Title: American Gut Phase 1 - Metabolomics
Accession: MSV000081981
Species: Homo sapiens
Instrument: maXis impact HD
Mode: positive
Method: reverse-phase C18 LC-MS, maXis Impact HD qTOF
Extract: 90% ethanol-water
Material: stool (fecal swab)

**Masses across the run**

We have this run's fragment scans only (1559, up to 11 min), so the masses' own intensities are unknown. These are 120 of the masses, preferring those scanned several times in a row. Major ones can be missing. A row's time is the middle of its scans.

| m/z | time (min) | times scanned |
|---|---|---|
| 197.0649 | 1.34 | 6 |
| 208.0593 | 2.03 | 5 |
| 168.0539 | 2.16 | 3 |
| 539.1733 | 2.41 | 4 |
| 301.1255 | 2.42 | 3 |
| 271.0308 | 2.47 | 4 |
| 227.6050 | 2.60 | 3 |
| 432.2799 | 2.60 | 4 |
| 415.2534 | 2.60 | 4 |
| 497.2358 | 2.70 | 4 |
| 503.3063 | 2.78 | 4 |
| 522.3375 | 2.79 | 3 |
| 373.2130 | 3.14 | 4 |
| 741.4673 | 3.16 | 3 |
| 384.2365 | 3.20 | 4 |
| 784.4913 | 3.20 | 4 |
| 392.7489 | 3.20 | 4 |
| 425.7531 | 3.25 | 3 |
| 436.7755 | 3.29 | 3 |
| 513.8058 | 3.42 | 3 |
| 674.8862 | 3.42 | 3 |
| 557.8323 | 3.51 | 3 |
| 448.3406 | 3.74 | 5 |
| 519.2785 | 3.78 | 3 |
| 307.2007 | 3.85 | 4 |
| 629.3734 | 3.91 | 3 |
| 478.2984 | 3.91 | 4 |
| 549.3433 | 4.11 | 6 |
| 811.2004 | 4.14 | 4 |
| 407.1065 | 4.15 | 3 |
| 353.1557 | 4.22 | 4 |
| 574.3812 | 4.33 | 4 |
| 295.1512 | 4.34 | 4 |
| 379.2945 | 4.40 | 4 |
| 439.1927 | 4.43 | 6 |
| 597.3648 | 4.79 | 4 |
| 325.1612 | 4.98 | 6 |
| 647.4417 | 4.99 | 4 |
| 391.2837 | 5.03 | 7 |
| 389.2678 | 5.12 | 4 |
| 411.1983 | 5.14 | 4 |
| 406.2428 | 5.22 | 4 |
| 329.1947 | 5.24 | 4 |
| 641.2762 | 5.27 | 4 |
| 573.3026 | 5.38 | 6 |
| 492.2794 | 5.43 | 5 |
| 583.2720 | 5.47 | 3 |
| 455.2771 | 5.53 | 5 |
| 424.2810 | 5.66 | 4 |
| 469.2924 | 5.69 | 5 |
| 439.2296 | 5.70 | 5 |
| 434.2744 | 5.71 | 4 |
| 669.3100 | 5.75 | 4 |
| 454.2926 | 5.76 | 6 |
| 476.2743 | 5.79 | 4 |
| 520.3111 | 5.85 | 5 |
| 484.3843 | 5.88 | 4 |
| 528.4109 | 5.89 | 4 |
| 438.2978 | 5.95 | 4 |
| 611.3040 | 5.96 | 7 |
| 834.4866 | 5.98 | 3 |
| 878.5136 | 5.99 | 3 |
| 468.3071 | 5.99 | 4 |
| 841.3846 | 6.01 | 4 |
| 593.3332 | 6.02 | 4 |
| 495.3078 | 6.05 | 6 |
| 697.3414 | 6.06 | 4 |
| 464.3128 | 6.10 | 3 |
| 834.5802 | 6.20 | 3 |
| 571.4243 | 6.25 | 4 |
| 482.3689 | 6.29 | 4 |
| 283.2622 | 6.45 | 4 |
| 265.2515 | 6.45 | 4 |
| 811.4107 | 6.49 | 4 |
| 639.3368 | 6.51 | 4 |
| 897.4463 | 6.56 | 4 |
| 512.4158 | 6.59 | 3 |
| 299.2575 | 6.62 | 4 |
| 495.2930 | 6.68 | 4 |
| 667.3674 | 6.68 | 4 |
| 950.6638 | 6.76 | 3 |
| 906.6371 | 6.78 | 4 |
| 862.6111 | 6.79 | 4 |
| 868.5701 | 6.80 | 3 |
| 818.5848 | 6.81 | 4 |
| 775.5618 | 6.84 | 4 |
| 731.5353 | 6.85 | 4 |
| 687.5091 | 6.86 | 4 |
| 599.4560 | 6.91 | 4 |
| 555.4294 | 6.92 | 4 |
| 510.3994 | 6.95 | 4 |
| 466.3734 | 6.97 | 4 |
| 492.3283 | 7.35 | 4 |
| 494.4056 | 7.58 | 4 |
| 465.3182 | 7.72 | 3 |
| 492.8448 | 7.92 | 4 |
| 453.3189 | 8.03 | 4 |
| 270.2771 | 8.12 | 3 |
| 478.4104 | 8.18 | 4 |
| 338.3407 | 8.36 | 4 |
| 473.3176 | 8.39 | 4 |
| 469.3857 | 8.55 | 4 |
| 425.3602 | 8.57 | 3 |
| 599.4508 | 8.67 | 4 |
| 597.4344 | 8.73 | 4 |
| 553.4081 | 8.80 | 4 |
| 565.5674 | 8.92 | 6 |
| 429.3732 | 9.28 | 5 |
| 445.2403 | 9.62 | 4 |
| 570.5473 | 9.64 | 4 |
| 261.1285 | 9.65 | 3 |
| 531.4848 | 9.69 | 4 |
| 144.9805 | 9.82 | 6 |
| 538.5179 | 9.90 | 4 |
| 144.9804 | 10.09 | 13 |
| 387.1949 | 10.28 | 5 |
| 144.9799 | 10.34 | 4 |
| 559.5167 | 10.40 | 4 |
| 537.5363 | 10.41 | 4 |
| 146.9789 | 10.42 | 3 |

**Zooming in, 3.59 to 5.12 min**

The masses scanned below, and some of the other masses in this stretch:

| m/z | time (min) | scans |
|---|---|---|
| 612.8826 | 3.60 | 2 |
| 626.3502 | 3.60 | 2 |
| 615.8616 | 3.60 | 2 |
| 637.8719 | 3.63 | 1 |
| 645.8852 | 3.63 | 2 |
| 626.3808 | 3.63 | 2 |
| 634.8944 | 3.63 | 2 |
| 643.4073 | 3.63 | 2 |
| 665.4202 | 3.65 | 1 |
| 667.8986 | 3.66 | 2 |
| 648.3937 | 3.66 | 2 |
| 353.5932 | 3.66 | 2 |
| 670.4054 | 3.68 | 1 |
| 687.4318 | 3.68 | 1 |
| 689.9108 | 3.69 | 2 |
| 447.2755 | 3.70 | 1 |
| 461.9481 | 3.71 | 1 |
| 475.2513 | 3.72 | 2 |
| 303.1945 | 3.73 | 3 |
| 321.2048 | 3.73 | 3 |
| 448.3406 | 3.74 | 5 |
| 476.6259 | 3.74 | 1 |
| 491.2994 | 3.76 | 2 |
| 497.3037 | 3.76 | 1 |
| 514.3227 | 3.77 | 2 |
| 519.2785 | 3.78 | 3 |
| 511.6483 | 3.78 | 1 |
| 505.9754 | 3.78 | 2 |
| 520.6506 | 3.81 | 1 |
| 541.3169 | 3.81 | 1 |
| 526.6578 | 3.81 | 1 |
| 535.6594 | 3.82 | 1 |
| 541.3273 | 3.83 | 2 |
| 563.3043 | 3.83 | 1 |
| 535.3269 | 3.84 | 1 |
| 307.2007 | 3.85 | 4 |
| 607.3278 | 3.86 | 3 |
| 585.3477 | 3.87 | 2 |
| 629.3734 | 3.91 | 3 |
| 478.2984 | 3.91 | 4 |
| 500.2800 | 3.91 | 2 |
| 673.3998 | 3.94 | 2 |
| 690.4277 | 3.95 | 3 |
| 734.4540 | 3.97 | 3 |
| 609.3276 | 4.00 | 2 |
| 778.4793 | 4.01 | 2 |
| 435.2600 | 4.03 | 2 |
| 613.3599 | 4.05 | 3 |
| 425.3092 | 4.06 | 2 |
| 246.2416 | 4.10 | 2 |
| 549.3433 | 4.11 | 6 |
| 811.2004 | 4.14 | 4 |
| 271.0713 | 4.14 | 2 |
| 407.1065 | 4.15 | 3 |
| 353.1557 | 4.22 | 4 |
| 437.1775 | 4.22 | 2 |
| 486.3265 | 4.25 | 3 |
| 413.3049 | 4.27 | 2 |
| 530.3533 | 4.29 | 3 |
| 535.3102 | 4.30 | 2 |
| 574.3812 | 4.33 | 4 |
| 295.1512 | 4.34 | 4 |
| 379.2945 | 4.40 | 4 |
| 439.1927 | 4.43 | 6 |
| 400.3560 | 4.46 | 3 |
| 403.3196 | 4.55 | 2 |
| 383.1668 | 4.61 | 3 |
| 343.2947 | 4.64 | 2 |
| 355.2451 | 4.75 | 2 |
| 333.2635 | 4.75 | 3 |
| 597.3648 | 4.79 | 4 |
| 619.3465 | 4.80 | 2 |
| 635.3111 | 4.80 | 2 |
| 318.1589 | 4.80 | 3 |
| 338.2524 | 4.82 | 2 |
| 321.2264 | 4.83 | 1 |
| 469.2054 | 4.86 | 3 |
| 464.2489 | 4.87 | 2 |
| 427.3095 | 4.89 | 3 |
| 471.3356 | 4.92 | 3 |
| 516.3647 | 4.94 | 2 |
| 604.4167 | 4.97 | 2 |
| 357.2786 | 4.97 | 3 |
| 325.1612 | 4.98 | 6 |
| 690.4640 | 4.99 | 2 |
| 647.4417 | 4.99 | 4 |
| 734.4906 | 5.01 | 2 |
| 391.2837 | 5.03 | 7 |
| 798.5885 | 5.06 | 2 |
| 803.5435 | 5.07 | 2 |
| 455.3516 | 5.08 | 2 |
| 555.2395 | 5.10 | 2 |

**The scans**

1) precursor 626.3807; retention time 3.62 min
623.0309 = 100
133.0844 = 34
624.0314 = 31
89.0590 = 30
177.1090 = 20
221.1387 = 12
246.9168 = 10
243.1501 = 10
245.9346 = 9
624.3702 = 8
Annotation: Low-mass fragments fit 89.0590 C4H9O2+. Commonly read as 89.0590 (polyethylene glycol unit), though other structures fit.

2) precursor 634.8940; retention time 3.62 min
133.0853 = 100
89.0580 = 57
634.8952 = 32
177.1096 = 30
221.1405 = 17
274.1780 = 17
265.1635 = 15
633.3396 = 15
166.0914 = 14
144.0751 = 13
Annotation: No annotation.

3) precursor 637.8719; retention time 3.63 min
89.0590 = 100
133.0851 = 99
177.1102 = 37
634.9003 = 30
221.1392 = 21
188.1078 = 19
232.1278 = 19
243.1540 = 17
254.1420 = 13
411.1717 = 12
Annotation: Low-mass fragments fit 89.0590 C4H9O2+. Commonly read as 89.0590 (polyethylene glycol unit), though other structures fit.

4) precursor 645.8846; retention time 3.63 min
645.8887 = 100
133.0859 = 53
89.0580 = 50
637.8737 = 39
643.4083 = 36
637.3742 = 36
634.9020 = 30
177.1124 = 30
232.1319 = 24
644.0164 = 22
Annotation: Low-mass fragments fit 133.0859 C6H13O3+. Commonly read as 133.0859 (polyethylene glycol unit), though other structures fit.

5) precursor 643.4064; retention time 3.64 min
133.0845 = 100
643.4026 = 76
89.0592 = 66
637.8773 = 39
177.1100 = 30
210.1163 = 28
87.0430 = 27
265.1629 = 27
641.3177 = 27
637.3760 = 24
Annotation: Best ion formula, uncertain: C34H59O11+. A better scan would help confirm this. Much of the strong signal is not assigned to this ion.

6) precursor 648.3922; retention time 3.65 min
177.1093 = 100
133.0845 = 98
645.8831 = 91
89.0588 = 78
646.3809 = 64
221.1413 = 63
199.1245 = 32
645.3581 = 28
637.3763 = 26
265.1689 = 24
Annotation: Best ion formula, uncertain: C32H58NO12+. A better scan would help confirm this.

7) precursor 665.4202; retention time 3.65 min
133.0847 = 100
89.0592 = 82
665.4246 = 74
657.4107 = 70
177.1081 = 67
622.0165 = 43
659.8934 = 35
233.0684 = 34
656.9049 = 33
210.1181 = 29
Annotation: Best ion formula, uncertain: C32H66KO11+. A better scan would help confirm this. Much of the strong signal is not assigned to this ion.

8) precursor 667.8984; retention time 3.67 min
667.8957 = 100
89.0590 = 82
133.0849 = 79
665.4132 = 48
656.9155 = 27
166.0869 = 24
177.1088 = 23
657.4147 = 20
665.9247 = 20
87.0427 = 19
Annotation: Low-mass fragments fit 166.0869 C9H12NO2+, 89.0590 C4H9O2+. Commonly read as 89.0590 (polyethylene glycol unit), though other structures fit.

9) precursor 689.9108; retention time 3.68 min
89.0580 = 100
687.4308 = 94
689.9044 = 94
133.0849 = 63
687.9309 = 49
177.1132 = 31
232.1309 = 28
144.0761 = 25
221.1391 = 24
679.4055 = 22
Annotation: Low-mass fragments fit 144.0761 C5H10N3O2+.

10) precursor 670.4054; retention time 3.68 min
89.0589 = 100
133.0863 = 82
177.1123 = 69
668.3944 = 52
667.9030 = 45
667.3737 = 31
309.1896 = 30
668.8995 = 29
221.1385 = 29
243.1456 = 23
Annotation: Best ion formula, uncertain: C31H60NO14+. A better scan would help confirm this.

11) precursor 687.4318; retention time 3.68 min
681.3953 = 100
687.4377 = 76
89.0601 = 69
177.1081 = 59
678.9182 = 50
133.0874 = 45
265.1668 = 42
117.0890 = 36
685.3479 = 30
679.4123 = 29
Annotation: Low-mass fragments fit 89.0601 C4H9O2+. Commonly read as 89.0601 (polyethylene glycol unit), though other structures fit.

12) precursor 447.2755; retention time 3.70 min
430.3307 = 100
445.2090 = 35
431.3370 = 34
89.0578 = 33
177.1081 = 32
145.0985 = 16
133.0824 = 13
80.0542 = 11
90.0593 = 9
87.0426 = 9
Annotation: Best ion formula, uncertain: C26H39O6+. A better scan would help confirm this. Much of the strong signal is not assigned to this ion.

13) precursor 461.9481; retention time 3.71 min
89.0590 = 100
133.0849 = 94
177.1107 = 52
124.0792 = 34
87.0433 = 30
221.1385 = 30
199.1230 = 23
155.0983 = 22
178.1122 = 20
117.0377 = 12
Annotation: Low-mass fragments fit 89.0590 C4H9O2+, 87.0433 C4H7O2+. Commonly read as 89.0590 (polyethylene glycol unit), though other structures fit.

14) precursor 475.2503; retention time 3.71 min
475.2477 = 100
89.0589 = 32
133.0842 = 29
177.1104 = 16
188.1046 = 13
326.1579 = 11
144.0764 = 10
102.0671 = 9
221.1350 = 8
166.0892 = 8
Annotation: Low-mass fragments fit 89.0589 C4H9O2+. Commonly read as 89.0589 (polyethylene glycol unit), though other structures fit.

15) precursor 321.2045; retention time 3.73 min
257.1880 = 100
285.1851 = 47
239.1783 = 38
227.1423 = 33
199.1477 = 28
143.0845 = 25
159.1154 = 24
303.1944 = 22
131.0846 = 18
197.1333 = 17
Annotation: C19H29O4+; most likely C19H28O4 as [M+H]+. No structure assigned. (p = 0.89).
Peaks: 303.1944 = C19H27O3+ loss of H2O | 285.1851 = C19H25O2+ loss of 2 H2O | 257.1880 = C18H25O+ loss of CH2O2 + H2O | 239.1783 = C18H23+ | 227.1423 = C16H19O+ | 199.1477 = C15H19+ | 143.0845 = C11H11+ | 131.0846 = C10H11+

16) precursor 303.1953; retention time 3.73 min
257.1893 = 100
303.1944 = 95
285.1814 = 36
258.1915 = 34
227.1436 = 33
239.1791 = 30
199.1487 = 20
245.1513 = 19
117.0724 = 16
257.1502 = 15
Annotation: Elutes with scan 15, and the two masses fit one molecule, C19H28O4, as [M+H]+ there and [M+H-H2O]+ here. That would make the ion C19H27O3+.
Peaks: 303.1944 = C19H27O3+ precursor | 257.1893 = C18H25O+ loss of CH2O2 | 239.1791 = C18H23+ loss of CH2O2 + H2O | 227.1436 = C16H19O+ loss of C3H8O2 | 199.1487 = C15H19+

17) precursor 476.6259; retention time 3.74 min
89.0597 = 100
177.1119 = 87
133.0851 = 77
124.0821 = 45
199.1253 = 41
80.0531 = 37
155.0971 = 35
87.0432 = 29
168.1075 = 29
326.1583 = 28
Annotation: Low-mass fragments fit 89.0597 C4H9O2+, 87.0432 C4H7O2+. Commonly read as 89.0597 (polyethylene glycol unit), though other structures fit.

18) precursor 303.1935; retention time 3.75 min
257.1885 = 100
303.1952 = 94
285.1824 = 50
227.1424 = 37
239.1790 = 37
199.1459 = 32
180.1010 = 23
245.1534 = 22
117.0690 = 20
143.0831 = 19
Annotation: Appears at about the same time as scan 15, and the two masses fit one molecule, C19H28O4, as [M+H]+ there and [M+H-H2O]+ here. That would make the ion C19H27O3+.
Peaks: 303.1952 = C19H27O3+ precursor | 257.1885 = C18H25O+ loss of CH2O2 | 245.1534 = C16H21O2+ loss of C3H6O | 239.1790 = C18H23+ loss of CH2O2 + H2O | 227.1424 = C16H19O+ loss of C3H8O2 | 117.0690 = C9H9+

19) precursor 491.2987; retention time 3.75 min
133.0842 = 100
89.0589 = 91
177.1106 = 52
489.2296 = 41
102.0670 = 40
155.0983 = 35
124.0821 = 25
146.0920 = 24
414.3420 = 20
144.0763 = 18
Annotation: Best ion formula, uncertain: C28H43O7+. This ion alone may not settle the call. Much of the strong signal is not assigned to this ion.

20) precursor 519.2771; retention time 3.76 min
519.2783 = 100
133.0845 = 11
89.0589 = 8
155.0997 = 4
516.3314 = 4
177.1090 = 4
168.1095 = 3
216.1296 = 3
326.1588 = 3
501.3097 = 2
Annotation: Best ion formula, uncertain: C25H43O11+. A better scan would help confirm this.

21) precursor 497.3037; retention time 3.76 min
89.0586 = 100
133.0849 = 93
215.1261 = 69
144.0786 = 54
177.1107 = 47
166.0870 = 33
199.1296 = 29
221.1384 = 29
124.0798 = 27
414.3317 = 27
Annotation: Low-mass fragments fit 89.0586 C4H9O2+. Commonly read as 89.0586 (polyethylene glycol unit), though other structures fit.

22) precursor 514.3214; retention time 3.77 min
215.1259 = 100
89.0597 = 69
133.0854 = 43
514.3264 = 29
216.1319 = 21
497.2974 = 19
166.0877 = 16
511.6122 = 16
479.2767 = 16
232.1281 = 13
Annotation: Best ion formula, uncertain: C23H48NO11+. A better scan would help confirm this.

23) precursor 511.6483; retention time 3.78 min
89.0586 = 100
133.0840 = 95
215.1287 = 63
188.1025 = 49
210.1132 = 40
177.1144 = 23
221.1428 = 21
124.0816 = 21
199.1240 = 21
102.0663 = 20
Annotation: Low-mass fragments fit 89.0586 C4H9O2+. Commonly read as 89.0586 (polyethylene glycol unit), though other structures fit.

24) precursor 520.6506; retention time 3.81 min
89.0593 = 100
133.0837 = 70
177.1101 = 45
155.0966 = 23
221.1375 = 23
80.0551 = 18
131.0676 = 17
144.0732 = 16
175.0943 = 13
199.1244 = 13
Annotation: Low-mass fragments fit 89.0593 C4H9O2+. Commonly read as 89.0593 (polyethylene glycol unit), though other structures fit.

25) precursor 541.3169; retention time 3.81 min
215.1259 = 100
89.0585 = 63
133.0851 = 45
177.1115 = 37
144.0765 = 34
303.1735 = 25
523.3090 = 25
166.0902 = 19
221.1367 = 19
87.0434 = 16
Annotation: Best ion formula, uncertain: C32H45O7+. A better scan would help confirm this.

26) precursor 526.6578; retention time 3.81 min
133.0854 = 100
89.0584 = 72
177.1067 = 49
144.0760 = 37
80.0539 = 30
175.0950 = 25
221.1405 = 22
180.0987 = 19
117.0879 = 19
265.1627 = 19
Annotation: Low-mass fragments fit 144.0760 C5H10N3O2+.

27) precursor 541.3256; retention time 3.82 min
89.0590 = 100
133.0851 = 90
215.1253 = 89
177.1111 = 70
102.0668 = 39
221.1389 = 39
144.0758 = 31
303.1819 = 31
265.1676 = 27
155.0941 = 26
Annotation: Best ion formula, uncertain: C25H49O12+. A better scan would help confirm this.

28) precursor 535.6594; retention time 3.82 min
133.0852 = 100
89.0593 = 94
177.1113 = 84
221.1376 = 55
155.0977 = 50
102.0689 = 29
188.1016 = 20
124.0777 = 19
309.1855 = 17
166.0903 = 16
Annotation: Low-mass fragments fit 89.0593 C4H9O2+. Commonly read as 89.0593 (polyethylene glycol unit), though other structures fit.

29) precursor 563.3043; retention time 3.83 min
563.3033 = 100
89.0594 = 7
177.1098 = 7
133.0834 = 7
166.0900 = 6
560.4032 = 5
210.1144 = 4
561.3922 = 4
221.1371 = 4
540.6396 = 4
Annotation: Ion formula C25H48NaO12+; adduct and structure open. This ion alone may not settle the call.

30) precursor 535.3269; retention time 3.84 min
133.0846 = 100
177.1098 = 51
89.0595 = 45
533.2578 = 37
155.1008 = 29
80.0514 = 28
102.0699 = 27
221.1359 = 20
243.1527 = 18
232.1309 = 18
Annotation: Best ion formula, uncertain: C30H47O8+. A better scan would help confirm this. Much of the strong signal is not assigned to this ion.

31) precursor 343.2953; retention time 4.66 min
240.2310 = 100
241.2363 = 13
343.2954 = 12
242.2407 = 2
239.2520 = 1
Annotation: Ion formula C19H39N2O3+; adduct and structure open. (p = 1.00). Likely class: Carboxylic acids and derivatives.
Peaks: 343.2954 = C19H39N2O3+ precursor | 240.2310 = C15H30NO+

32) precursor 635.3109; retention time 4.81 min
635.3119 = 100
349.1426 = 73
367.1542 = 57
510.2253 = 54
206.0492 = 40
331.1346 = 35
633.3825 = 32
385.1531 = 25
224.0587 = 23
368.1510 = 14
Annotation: Best ion formula, uncertain: C39H43N2O6+. (p = 0.58).
Peaks: 635.3119 = C39H43N2O6+ precursor | 510.2253 = C32H32NO5+ | 385.1531 = C24H21N2O3+ | 368.1510 = C24H20N2O2+• | 367.1542 = C22H23O5+ | 349.1426 = C22H21O4+ | 331.1346 = C25H17N+• | 224.0587 = C13H8N2O2+•

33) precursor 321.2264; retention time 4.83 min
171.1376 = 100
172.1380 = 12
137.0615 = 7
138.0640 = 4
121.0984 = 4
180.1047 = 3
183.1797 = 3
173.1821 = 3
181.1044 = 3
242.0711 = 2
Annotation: Likely 2-[2-[2-(2-hydroxyethoxy)ethoxy]ethoxy]ethyl octanoate, CCCCCCCC(=O)OCCOCCOCCOCCO (C16H32O6, [M+H]+). (p = 0.74). Likely class: Fatty Acyls. A better scan would help confirm this.
Ranked candidates for C16H32O6 [M+H]+: 2-[2-[2-(2-hydroxyethoxy)ethoxy]ethoxy]ethyl octanoate, CCCCCCCC(=O)OCCOCCOCCOCCO (0.74) | not listed (0.26)
Peaks: 171.1376 = C10H19O2+ from *CCOC(=O)CCCCCCC

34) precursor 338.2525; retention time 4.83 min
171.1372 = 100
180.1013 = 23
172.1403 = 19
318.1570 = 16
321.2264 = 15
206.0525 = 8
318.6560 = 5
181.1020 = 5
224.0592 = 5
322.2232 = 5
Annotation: Comes out with scan 33, and together they fit one molecule, C16H32O6, as [M+H]+ there and [M+NH4]+ here. The ion is then C16H36NO6+.
Peaks: 322.2232 = C15H32NO6+ loss of CH4 | 321.2264 = C16H33O6+ loss of NH3 | 180.1013 = C10H14NO2+ | 171.1372 = C10H19O2+

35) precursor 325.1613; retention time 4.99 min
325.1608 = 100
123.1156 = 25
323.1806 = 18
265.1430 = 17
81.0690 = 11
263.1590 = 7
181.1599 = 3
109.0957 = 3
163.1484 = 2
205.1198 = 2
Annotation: C15H26NaO6+; most likely C15H26O6 as [M+Na]+. No structure assigned. (p = 0.94).
Ranked candidates for C15H26O6 [M+Na]+: 2,2-bis(acetyloxymethyl)heptyl acetate, CCCCCC(COC(C)=O)(COC(C)=O)COC(C)=O (0.08) | (3,6-diacetyloxy-2,4-dimethylheptyl) acetate, CC(=O)OCC(C)C(OC(C)=O)C(C)CC(C)OC(C)=O (0.08) | not listed (0.84)
Peaks: 325.1608 = C15H26NaO6+ precursor | 265.1430 = C15H21O4+ | 205.1198 = C11H18NaO2+ | 163.1484 = C12H19+ | 123.1156 = C9H15+ | 81.0690 = C6H9+

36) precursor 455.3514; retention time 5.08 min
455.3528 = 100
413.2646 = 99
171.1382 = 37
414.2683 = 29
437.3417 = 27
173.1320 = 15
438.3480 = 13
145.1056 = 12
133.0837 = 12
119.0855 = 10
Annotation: Ion formula C30H47O3+; adduct and structure open.

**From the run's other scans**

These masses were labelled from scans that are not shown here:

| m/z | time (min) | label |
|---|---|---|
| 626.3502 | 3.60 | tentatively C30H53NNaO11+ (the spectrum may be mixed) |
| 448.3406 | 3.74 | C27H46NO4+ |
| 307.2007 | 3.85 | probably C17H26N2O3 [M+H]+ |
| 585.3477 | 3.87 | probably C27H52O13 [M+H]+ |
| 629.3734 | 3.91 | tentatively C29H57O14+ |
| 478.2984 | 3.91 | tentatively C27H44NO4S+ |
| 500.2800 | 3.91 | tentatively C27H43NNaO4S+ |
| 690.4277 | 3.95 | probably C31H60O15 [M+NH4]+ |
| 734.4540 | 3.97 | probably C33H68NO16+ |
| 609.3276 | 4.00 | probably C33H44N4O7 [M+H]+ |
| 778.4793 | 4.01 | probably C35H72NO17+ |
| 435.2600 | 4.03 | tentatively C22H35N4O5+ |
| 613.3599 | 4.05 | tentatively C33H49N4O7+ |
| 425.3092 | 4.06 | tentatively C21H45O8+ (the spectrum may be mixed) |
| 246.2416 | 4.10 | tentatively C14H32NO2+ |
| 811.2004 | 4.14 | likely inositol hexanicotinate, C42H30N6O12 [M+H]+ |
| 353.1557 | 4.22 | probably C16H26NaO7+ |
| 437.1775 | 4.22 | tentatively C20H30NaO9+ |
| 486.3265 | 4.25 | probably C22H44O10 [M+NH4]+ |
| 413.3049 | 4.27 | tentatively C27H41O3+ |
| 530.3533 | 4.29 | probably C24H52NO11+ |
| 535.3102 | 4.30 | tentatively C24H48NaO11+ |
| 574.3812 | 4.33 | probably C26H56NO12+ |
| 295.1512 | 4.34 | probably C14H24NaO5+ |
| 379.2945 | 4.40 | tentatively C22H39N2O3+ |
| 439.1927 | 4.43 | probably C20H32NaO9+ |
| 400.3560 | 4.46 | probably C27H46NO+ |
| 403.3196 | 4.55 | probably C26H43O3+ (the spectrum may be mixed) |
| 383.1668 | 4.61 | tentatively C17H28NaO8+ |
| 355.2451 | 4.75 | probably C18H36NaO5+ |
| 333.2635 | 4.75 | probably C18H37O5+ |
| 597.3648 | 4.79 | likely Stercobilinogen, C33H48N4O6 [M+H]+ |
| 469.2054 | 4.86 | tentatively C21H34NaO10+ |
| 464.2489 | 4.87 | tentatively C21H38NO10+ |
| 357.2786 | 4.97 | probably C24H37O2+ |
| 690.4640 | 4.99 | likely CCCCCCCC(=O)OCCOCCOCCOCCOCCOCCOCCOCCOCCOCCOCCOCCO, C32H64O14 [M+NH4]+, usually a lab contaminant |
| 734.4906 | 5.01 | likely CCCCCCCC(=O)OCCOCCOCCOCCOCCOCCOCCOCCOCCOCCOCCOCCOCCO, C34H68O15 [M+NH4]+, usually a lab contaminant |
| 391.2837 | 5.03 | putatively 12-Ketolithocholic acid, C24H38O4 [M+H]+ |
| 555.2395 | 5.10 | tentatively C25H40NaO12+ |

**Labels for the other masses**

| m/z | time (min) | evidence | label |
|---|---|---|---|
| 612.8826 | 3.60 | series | probably a PEG-type polymer or detergent, in a series 44.026 Da apart in neutral mass |
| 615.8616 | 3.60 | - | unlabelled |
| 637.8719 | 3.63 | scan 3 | unlabelled |
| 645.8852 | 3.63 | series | probably a PEG-type polymer or detergent, in a series 44.026 Da apart in neutral mass |
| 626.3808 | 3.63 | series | probably a PEG-type polymer or detergent, in a series 44.026 Da apart in neutral mass |
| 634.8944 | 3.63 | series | probably a PEG-type polymer or detergent, in a series 44.026 Da apart in neutral mass |
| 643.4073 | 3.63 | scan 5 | tentatively C34H59O11+ (the spectrum may be mixed) |
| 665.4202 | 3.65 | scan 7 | tentatively C32H66KO11+ (the spectrum may be mixed) |
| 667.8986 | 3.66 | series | probably a PEG-type polymer or detergent, in a series 44.026 Da apart in neutral mass |
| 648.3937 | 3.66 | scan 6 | tentatively C32H58NO12+, in a PEG-type series, so probably a contaminant |
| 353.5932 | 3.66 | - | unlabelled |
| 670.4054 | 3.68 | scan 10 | tentatively C31H60NO14+, in a PEG-type series, so probably a contaminant |
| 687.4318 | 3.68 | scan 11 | unlabelled |
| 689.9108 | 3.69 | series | probably a PEG-type polymer or detergent, in a series 44.026 Da apart in neutral mass |
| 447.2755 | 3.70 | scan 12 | tentatively C26H39O6+ (the spectrum may be mixed), in a PEG-type series, so probably a contaminant |
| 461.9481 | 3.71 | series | probably a PEG-type polymer or detergent, in a series 44.026 Da apart in neutral mass |
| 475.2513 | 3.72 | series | probably a PEG-type polymer or detergent, in a series 44.026 Da apart in neutral mass |
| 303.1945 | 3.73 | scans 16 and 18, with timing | probably [M+H-H2O]+ of the molecule that gives 321.2048 (C19H28O4) |
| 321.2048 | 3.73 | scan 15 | probably C19H28O4 [M+H]+ |
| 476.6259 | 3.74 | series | probably a PEG-type polymer or detergent, in a series 44.026 Da apart in neutral mass |
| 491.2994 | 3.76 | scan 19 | tentatively C28H43O7+ (the spectrum may be mixed), in a PEG-type series, so probably a contaminant |
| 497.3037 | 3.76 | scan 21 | unlabelled |
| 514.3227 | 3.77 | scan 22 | tentatively C23H48NO11+ |
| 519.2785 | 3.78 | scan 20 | tentatively C25H43O11+, in a PEG-type series, so probably a contaminant |
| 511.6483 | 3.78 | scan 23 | unlabelled |
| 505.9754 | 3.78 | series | probably a PEG-type polymer or detergent, in a series 44.026 Da apart in neutral mass |
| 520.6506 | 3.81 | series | probably a PEG-type polymer or detergent, in a series 44.026 Da apart in neutral mass |
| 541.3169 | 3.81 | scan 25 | tentatively C32H45O7+ |
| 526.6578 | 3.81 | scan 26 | unlabelled |
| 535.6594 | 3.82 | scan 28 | unlabelled |
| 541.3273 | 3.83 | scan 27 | tentatively C25H49O12+ |
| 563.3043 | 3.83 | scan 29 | probably C25H48NaO12+, in a PEG-type series, so probably a contaminant |
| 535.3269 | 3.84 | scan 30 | tentatively C30H47O8+ (the spectrum may be mixed), in a PEG-type series, so probably a contaminant |
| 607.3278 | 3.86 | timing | probably [M+Na]+ of the molecule that gives 585.3477 (C27H52O13) |
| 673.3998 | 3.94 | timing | probably [M+H]+ of the molecule that gives 690.4277 (C31H60O15) |
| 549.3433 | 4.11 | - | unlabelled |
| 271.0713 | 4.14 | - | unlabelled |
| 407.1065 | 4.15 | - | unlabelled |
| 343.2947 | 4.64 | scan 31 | C19H39N2O3+ |
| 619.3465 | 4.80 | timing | probably [M+Na]+ of the molecule that gives 597.3648 (likely Stercobilinogen) |
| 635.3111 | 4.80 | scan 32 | tentatively C39H43N2O6+ |
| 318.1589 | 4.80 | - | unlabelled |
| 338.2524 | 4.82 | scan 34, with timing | probably [M+NH4]+ of the molecule that gives 321.2264 (C16H32O6), usually a lab contaminant |
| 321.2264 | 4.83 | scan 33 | likely 2-[2-[2-(2-hydroxyethoxy)ethoxy]ethoxy]ethyl octanoate, C16H32O6 [M+H]+, usually a lab contaminant |
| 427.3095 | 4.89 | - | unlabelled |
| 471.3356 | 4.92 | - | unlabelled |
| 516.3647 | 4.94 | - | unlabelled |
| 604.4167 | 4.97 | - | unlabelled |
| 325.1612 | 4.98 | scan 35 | probably C15H26O6 [M+Na]+ |
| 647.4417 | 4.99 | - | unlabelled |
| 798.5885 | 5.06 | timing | probably [2M+NH4]+ of the molecule that gives 391.2837 (putatively 12-Ketolithocholic acid) |
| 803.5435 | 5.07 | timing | probably [2M+Na]+ of the molecule that gives 391.2837 (putatively 12-Ketolithocholic acid) |
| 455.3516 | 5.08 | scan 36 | probably C30H47O3+ |

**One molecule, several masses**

- At 3.73 min, 2 masses probably come from one molecule, C19H28O4: 321.2048 [M+H]+ and 303.1945 [M+H-H2O]+.
- At 3.87 min, 2 masses probably come from one molecule, C27H52O13: 585.3477 [M+H]+ and 607.3278 [M+Na]+.
- At 3.95 min, 2 masses probably come from one molecule, C31H60O15: 690.4277 [M+NH4]+ and 673.3998 [M+H]+.
- At 4.79 min, 2 masses probably come from one molecule, likely Stercobilinogen (C33H48N4O6): 597.3648 [M+H]+ and 619.3465 [M+Na]+.
- At 4.83 min, 2 masses probably come from one molecule, likely 2-[2-[2-(2-hydroxyethoxy)ethoxy]ethoxy]ethyl octanoate (C16H32O6), usually a lab contaminant: 321.2264 [M+H]+ and 338.2524 [M+NH4]+.
- At 5.03 min, 3 masses probably come from one molecule, putatively 12-Ketolithocholic acid (C24H38O4): 391.2837 [M+H]+, 803.5435 [2M+Na]+ and 798.5885 [2M+NH4]+.